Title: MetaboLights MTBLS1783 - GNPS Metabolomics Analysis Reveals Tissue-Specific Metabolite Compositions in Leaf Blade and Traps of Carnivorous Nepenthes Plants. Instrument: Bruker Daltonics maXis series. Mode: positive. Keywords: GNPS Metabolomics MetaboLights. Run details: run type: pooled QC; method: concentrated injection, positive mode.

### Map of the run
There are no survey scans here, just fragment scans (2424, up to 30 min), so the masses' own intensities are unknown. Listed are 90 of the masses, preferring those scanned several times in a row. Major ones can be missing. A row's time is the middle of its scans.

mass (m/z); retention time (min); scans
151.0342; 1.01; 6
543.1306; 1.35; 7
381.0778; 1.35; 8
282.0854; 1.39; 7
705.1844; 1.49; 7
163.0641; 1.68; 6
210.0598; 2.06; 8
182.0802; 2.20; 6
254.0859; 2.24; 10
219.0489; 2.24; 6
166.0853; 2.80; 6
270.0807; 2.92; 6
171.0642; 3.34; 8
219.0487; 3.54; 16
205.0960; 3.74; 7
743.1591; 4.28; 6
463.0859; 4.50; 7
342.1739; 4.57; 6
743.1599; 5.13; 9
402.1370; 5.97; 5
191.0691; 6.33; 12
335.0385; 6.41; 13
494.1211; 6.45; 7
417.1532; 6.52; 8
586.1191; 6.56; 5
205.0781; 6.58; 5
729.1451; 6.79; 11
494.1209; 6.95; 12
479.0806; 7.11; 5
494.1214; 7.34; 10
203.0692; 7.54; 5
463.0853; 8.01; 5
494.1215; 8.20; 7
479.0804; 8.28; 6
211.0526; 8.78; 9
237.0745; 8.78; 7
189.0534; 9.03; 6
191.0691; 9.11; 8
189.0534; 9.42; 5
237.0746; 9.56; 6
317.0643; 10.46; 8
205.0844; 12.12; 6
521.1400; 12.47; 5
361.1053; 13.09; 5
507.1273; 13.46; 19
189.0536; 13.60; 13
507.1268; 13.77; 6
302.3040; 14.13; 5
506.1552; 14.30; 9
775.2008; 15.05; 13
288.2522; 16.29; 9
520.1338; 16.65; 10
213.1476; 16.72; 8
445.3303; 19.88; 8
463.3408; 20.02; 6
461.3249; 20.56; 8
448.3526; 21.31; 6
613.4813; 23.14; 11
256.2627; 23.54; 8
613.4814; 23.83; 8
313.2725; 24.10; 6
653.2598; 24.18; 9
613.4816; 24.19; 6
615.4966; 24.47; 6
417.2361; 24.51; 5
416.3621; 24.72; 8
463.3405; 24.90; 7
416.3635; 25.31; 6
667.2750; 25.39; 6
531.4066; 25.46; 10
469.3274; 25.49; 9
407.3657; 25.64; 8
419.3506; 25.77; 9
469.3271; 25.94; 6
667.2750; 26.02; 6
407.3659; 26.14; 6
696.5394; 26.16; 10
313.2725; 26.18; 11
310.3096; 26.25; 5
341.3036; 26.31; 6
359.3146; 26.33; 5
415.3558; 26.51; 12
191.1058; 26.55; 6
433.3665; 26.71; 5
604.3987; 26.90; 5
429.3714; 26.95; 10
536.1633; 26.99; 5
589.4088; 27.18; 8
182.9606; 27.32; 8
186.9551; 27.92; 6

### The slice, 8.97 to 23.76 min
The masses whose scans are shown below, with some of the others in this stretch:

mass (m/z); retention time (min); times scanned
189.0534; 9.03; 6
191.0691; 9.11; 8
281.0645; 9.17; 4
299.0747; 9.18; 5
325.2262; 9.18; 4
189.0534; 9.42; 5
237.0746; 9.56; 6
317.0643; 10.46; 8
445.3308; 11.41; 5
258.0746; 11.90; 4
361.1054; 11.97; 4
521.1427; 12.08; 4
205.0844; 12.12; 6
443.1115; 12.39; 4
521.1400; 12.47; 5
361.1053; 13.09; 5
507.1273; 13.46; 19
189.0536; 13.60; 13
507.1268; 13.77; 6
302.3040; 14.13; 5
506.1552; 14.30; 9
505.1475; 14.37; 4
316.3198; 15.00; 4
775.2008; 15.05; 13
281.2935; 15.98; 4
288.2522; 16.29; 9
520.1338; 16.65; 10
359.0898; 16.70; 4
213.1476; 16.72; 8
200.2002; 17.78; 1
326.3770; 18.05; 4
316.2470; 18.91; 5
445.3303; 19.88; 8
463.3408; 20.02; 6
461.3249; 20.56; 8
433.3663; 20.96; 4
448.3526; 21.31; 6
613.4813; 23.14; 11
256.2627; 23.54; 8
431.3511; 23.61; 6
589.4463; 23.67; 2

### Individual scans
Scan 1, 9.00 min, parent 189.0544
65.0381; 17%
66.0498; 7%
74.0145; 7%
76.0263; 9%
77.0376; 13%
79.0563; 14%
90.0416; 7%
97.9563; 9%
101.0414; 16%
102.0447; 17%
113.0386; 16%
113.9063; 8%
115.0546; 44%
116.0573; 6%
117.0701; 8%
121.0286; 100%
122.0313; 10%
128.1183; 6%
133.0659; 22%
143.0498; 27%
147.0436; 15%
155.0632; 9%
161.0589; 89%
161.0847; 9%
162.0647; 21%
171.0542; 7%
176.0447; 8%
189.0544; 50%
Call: [M+H]+ of C11H8O3; best candidate, uncertain: Plumbagin, CC1=CC(=O)c2c(O)cccc2C1=O. Likely class: Naphthalenes. This scan alone may not settle the call.
Possible structures for C11H8O3 [M+H]+ (probability): Plumbagin, CC1=CC(=O)c2c(O)cccc2C1=O: 0.55 | Isoplumbagin, CC1=CC(=O)c2cccc(O)c2C1=O: 0.06 | something else: 0.39
Peak assignments: 189.0544: C11H9O3+ precursor | 161.0589: C10H9O2+ loss of CO | 147.0436: C9H7O2+ loss of C2H2O | 143.0498: C10H7O+ loss of CH2O2 | 121.0286: C7H5O2+ loss of C4H4O | 117.0701: C9H9+ loss of C2O3 | 115.0546: C9H7+ loss of C2H2O3 | 113.0386: C9H5+ loss of C2H4O3 | 77.0376: C6H5+ | 65.0381: C5H5+

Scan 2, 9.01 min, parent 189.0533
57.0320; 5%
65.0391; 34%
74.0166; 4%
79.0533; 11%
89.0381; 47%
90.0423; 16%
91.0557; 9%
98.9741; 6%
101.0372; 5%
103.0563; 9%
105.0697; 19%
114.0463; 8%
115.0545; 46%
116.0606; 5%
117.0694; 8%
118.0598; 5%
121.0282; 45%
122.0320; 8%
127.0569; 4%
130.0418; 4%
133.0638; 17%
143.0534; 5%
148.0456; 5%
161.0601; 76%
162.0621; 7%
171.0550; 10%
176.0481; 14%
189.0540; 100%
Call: [M+H]+ of C11H8O3; probably Plumbagin, CC1=CC(=O)c2c(O)cccc2C1=O or a near isomer. Likely class: Naphthalenes.
Possible structures for C11H8O3 [M+H]+ (probability): Plumbagin, CC1=CC(=O)c2c(O)cccc2C1=O: 0.29 | Isoplumbagin, CC1=CC(=O)c2cccc(O)c2C1=O: 0.07 | something else: 0.64
Peak assignments: 189.0540: C11H9O3+ precursor | 161.0601: C10H9O2+ loss of CO | 133.0638: C9H9O+ loss of C2O2 | 121.0282: C7H5O2+ loss of C4H4O | 117.0694: C9H9+ loss of C2O3 | 115.0545: C9H7+ loss of C2H2O3 | 114.0463: C9H6+• | 105.0697: C8H9+ loss of C3O3 | 89.0381: C7H5+ | 65.0391: C5H5+

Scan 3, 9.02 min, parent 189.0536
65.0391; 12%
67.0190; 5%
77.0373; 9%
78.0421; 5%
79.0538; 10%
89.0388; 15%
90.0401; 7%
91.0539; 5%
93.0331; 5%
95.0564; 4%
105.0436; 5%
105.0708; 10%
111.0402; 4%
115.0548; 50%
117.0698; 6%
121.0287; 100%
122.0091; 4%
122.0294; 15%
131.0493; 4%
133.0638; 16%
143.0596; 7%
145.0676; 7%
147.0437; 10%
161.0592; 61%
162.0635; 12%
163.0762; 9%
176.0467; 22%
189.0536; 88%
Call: [M+H]+ of C11H8O3; a weak lead is Plumbagin, CC1=CC(=O)c2c(O)cccc2C1=O or something close to it.
Possible structures for C11H8O3 [M+H]+ (probability): Plumbagin, CC1=CC(=O)c2c(O)cccc2C1=O: 0.32 | Isoplumbagin, CC1=CC(=O)c2cccc(O)c2C1=O: 0.07 | something else: 0.61
Peak assignments: 189.0536: C11H9O3+ precursor | 176.0467: C10H8O3+• | 161.0592: C10H9O2+ loss of CO | 147.0437: C9H7O2+ loss of C2H2O | 133.0638: C9H9O+ loss of C2O2 | 131.0493: C9H7O+ loss of C2H2O2 | 121.0287: C7H5O2+ loss of C4H4O | 117.0698: C9H9+ loss of C2O3 | 115.0548: C9H7+ loss of C2H2O3 | 93.0331: C6H5O+ loss of C5H4O2 | 91.0539: C7H7+ loss of C4H2O3 | 89.0388: C7H5+ | 65.0391: C5H5+

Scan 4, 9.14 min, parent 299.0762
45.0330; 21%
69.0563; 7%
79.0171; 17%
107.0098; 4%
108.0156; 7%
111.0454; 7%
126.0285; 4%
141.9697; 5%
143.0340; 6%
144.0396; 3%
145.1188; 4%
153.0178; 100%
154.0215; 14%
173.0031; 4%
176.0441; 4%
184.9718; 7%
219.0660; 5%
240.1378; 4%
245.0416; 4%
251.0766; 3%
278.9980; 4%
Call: Tentative composition C13H15O8+. This scan alone may not settle the call.
Peak assignments: 153.0178: C7H5O4+ | 143.0340: C6H7O4+ | 79.0171: C5H3O+ | 45.0330: C2H5O+

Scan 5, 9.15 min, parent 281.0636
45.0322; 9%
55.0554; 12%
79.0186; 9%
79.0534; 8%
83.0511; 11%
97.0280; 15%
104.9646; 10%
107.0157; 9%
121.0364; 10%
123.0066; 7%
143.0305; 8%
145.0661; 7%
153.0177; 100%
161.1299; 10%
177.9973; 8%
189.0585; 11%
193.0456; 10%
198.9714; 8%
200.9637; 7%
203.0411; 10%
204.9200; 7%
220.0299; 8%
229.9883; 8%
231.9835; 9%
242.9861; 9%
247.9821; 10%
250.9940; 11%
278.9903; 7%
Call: Tentative composition C13H13O7+. Likely class: Benzene and substituted derivatives.
Peak assignments: 153.0177: C7H5O4+ | 97.0280: C5H5O2+ | 79.0534: C6H7+ | 79.0186: C5H3O+

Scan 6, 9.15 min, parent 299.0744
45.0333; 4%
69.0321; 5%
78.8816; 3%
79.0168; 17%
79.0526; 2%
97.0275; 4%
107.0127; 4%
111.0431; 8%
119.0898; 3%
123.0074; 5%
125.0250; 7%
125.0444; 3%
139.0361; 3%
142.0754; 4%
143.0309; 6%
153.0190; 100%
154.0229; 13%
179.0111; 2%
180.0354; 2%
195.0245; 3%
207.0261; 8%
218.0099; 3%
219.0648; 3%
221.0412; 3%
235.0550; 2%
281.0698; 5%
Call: Tentative composition C13H15O8+. This scan alone may not settle the call.
Peak assignments: 153.0190: C7H5O4+ | 111.0431: C6H7O2+ | 79.0168: C5H3O+

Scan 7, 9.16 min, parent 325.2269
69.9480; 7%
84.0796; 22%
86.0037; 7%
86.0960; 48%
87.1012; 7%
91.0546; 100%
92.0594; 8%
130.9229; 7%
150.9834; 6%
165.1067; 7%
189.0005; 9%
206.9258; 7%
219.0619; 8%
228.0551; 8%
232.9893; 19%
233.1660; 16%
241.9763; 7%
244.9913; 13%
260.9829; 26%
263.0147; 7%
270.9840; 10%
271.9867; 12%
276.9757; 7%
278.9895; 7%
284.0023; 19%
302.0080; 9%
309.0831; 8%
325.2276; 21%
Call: Tentative composition C21H29N2O+.
Peak assignments: 325.2276: C21H29N2O+ precursor | 91.0546: C7H7+ | 86.0960: C5H12N+

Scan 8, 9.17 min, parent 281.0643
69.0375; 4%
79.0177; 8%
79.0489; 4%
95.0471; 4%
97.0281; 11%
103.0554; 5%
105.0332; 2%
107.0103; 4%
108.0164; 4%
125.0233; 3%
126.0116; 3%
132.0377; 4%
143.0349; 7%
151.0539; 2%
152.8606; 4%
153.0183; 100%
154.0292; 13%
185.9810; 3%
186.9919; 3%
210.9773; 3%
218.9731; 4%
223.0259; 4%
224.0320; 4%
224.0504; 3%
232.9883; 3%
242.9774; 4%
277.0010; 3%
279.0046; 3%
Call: Composition C13H13O7+; not identified further. This scan alone may not settle the call.
Peak assignments: 153.0183: C7H5O4+ | 97.0281: C5H5O2+ | 79.0177: C5H3O+

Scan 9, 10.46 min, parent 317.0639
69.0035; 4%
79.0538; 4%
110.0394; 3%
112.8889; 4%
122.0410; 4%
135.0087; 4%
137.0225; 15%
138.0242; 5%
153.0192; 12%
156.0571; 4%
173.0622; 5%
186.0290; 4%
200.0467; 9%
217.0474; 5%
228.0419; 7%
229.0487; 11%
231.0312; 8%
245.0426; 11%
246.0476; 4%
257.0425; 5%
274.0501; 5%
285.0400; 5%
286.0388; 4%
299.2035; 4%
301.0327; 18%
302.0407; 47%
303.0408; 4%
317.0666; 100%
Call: Composition C16H13O7+; not identified further. Likely class: Flavonoids.
Peak assignments: 317.0666: C16H13O7+ precursor | 302.0407: C15H10O7+• | 301.0327: C15H9O7+ loss of CH4 | 285.0400: C15H9O6+ loss of CH4O | 229.0487: C13H9O4+ loss of C3H4O3 | 228.0419: C13H8O4+• | 200.0467: C12H8O3+• | 137.0225: C7H5O3+ | 79.0538: C6H7+

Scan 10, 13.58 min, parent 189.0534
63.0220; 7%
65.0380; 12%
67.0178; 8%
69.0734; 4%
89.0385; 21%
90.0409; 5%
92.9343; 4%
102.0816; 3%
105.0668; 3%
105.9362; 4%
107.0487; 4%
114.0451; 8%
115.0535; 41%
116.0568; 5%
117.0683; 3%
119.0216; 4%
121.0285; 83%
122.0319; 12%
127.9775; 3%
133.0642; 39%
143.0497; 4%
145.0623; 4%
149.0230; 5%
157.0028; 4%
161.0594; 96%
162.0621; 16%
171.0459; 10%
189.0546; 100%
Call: Formula C11H8O3, ion [M+H]+. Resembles Plumbagin (CC1=CC(=O)c2c(O)cccc2C1=O) but not peak for peak; possibly an isomer. (Benzenoids > Naphthalenes).
Peak assignments: 189.0546: C11H9O3+ precursor | 161.0594: C10H9O2+ loss of CO | 143.0497: C10H7O+ loss of CH2O2 | 133.0642: C9H9O+ loss of C2O2 | 121.0285: C7H5O2+ loss of C4H4O | 115.0535: C9H7+ loss of C2H2O3

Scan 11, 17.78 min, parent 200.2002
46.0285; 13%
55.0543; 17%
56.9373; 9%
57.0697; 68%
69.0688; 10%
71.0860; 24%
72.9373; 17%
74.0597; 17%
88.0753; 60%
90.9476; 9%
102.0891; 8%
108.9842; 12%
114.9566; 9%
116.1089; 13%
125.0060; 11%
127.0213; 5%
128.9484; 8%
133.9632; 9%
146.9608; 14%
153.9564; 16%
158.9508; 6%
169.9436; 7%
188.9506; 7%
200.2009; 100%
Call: Ion C12H26NO+, likely [M+H]+ of C12H25NO; structure open.
Possible structures for C12H25NO [M+H]+ (probability): Dodecanamide, CCCCCCCCCCCC(N)=O: 0.36 | something else: 0.64
Peak assignments: 200.2009: C12H26NO+ precursor | 88.0753: C4H10NO+ | 74.0597: C3H8NO+ | 71.0860: C5H11+ | 69.0688: C5H9+ | 57.0697: C4H9+ | 55.0543: C4H7+ | 46.0285: CH4NO+

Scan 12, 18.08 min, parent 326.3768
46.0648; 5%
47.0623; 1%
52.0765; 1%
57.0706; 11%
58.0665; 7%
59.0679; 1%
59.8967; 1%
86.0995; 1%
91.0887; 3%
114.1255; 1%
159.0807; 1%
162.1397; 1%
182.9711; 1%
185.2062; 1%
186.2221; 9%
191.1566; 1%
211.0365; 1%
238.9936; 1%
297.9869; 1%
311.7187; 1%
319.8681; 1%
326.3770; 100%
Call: Composition C22H48N+; not identified further. Likely class: Organonitrogen compounds.
Peak assignments: 326.3770: C22H48N+ precursor | 186.2221: C12H28N+ | 57.0706: C4H9+ | 46.0648: C2H8N+

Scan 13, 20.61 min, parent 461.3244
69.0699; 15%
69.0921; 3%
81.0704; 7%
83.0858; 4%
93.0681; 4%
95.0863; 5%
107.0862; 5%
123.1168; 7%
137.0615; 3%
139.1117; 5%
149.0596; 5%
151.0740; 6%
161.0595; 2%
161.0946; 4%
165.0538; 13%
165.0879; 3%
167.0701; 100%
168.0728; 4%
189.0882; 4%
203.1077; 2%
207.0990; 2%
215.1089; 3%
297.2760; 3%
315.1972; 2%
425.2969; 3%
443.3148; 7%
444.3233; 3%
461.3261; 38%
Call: Composition C28H45O5+; not identified further.
Peak assignments: 461.3261: C28H45O5+ precursor | 443.3148: C28H43O4+ loss of H2O | 167.0701: C9H11O3+ | 165.0538: C9H9O3+ | 149.0596: C9H9O2+ | 139.1117: C9H15O+ | 123.1168: C9H15+ | 107.0862: C8H11+ | 95.0863: C7H11+ | 81.0704: C6H9+ | 69.0699: C5H9+

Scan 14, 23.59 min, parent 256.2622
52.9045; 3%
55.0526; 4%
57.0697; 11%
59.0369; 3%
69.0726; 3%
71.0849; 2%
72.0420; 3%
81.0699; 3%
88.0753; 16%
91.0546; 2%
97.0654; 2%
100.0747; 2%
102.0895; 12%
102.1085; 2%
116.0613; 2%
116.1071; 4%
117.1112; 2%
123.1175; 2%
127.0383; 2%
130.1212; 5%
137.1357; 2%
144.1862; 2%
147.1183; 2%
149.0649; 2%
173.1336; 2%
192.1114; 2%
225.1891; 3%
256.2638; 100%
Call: [M+H]+ of C16H33NO; a weak lead is Palmitamide, CCCCCCCCCCCCCCCC(N)=O or something close to it.

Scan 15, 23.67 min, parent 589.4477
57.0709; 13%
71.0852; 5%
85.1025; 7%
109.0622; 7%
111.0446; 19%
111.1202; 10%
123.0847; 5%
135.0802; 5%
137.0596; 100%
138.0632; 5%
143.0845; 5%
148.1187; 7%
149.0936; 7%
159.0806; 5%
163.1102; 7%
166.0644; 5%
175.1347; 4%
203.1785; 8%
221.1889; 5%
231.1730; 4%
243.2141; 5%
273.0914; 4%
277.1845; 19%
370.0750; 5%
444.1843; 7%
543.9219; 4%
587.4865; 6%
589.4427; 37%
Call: Low-mass fragments fit 135.0802 C9H11O+, 111.0446 C6H7O2+, 71.0852 C5H11+.

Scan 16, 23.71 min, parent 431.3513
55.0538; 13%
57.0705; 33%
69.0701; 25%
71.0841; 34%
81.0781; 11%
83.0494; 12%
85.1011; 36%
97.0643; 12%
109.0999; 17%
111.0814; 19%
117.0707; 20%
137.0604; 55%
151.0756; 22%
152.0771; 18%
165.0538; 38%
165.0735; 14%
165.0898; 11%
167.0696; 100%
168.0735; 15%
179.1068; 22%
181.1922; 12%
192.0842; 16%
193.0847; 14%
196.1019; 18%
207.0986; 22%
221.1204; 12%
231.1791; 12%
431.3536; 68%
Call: Composition C28H47O3+; not identified further. This scan alone may not settle the call.
Peak assignments: 431.3536: C28H47O3+ precursor | 179.1068: C11H15O2+ | 167.0696: C9H11O3+ | 165.0538: C9H9O3+ | 151.0756: C9H11O2+ | 137.0604: C8H9O2+ | 117.0707: C9H9+ | 97.0643: C6H9O+ | 85.1011: C6H13+ | 83.0494: C5H7O+ | 69.0701: C5H9+ | 57.0705: C4H9+ | 55.0538: C4H7+

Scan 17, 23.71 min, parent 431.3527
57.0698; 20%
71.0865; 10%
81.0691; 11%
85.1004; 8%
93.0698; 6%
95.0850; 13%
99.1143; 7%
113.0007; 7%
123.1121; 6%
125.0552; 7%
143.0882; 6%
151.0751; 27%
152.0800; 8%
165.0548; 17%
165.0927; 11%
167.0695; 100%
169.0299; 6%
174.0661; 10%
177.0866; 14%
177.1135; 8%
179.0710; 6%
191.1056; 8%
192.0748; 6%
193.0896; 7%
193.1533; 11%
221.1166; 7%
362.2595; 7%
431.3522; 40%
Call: Low-mass fragments fit 95.0850 C7H11+, 93.0698 C7H9+, 85.1004 C6H13+, 57.0698 C4H9+. Ranked ion formulas (unconfirmed): C25H51O3S+ 0.11.

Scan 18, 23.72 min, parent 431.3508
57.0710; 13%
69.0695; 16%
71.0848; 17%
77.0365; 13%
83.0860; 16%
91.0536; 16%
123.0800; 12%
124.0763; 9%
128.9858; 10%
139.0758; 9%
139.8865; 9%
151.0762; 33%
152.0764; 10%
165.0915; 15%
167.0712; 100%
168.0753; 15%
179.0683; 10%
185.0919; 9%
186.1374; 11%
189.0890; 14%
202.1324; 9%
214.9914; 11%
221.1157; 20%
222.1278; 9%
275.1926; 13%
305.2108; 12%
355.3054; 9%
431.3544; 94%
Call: Low-mass fragments fit 165.0915 C10H13O2+, 139.0758 C8H11O2+, 91.0536 C7H7+, 83.0860 C6H11+, 71.0848 C5H11+, 69.0695 C5H9+.

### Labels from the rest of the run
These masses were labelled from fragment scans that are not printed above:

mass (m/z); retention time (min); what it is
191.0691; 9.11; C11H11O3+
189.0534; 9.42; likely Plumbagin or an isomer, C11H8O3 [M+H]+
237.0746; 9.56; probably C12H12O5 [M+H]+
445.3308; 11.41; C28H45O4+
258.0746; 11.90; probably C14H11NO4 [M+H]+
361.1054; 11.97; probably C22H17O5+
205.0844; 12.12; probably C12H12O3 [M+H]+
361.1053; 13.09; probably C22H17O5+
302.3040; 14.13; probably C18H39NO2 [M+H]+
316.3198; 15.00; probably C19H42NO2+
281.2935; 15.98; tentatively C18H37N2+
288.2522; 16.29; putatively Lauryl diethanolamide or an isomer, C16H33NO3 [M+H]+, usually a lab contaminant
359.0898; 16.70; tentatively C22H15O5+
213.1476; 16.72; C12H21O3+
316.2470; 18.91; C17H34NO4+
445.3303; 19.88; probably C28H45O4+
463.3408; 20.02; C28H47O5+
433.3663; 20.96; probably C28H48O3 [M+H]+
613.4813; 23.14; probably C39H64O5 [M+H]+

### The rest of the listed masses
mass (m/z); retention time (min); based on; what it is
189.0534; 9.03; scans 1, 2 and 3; likely Plumbagin or an isomer, C11H8O3 [M+H]+
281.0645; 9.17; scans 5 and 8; tentatively C13H13O7+
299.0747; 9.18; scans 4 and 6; tentatively C13H15O8+
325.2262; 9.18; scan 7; tentatively C21H29N2O+
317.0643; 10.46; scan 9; C16H13O7+
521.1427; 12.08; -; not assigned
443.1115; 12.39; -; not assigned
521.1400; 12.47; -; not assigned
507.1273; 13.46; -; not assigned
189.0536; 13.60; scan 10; tentatively Plumbagin or an isomer, C11H8O3 [M+H]+
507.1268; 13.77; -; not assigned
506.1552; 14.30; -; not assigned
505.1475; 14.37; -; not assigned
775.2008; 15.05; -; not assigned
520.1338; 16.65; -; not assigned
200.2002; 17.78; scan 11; probably C12H25NO [M+H]+
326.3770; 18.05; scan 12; C22H48N+
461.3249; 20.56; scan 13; C28H45O5+
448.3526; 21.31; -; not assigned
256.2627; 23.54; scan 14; tentatively Palmitamide or an isomer, C16H33NO [M+H]+, usually a lab contaminant
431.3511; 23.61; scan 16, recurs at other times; probably C28H47O3+ (perhaps background, or a peak's tail)
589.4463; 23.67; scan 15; not assigned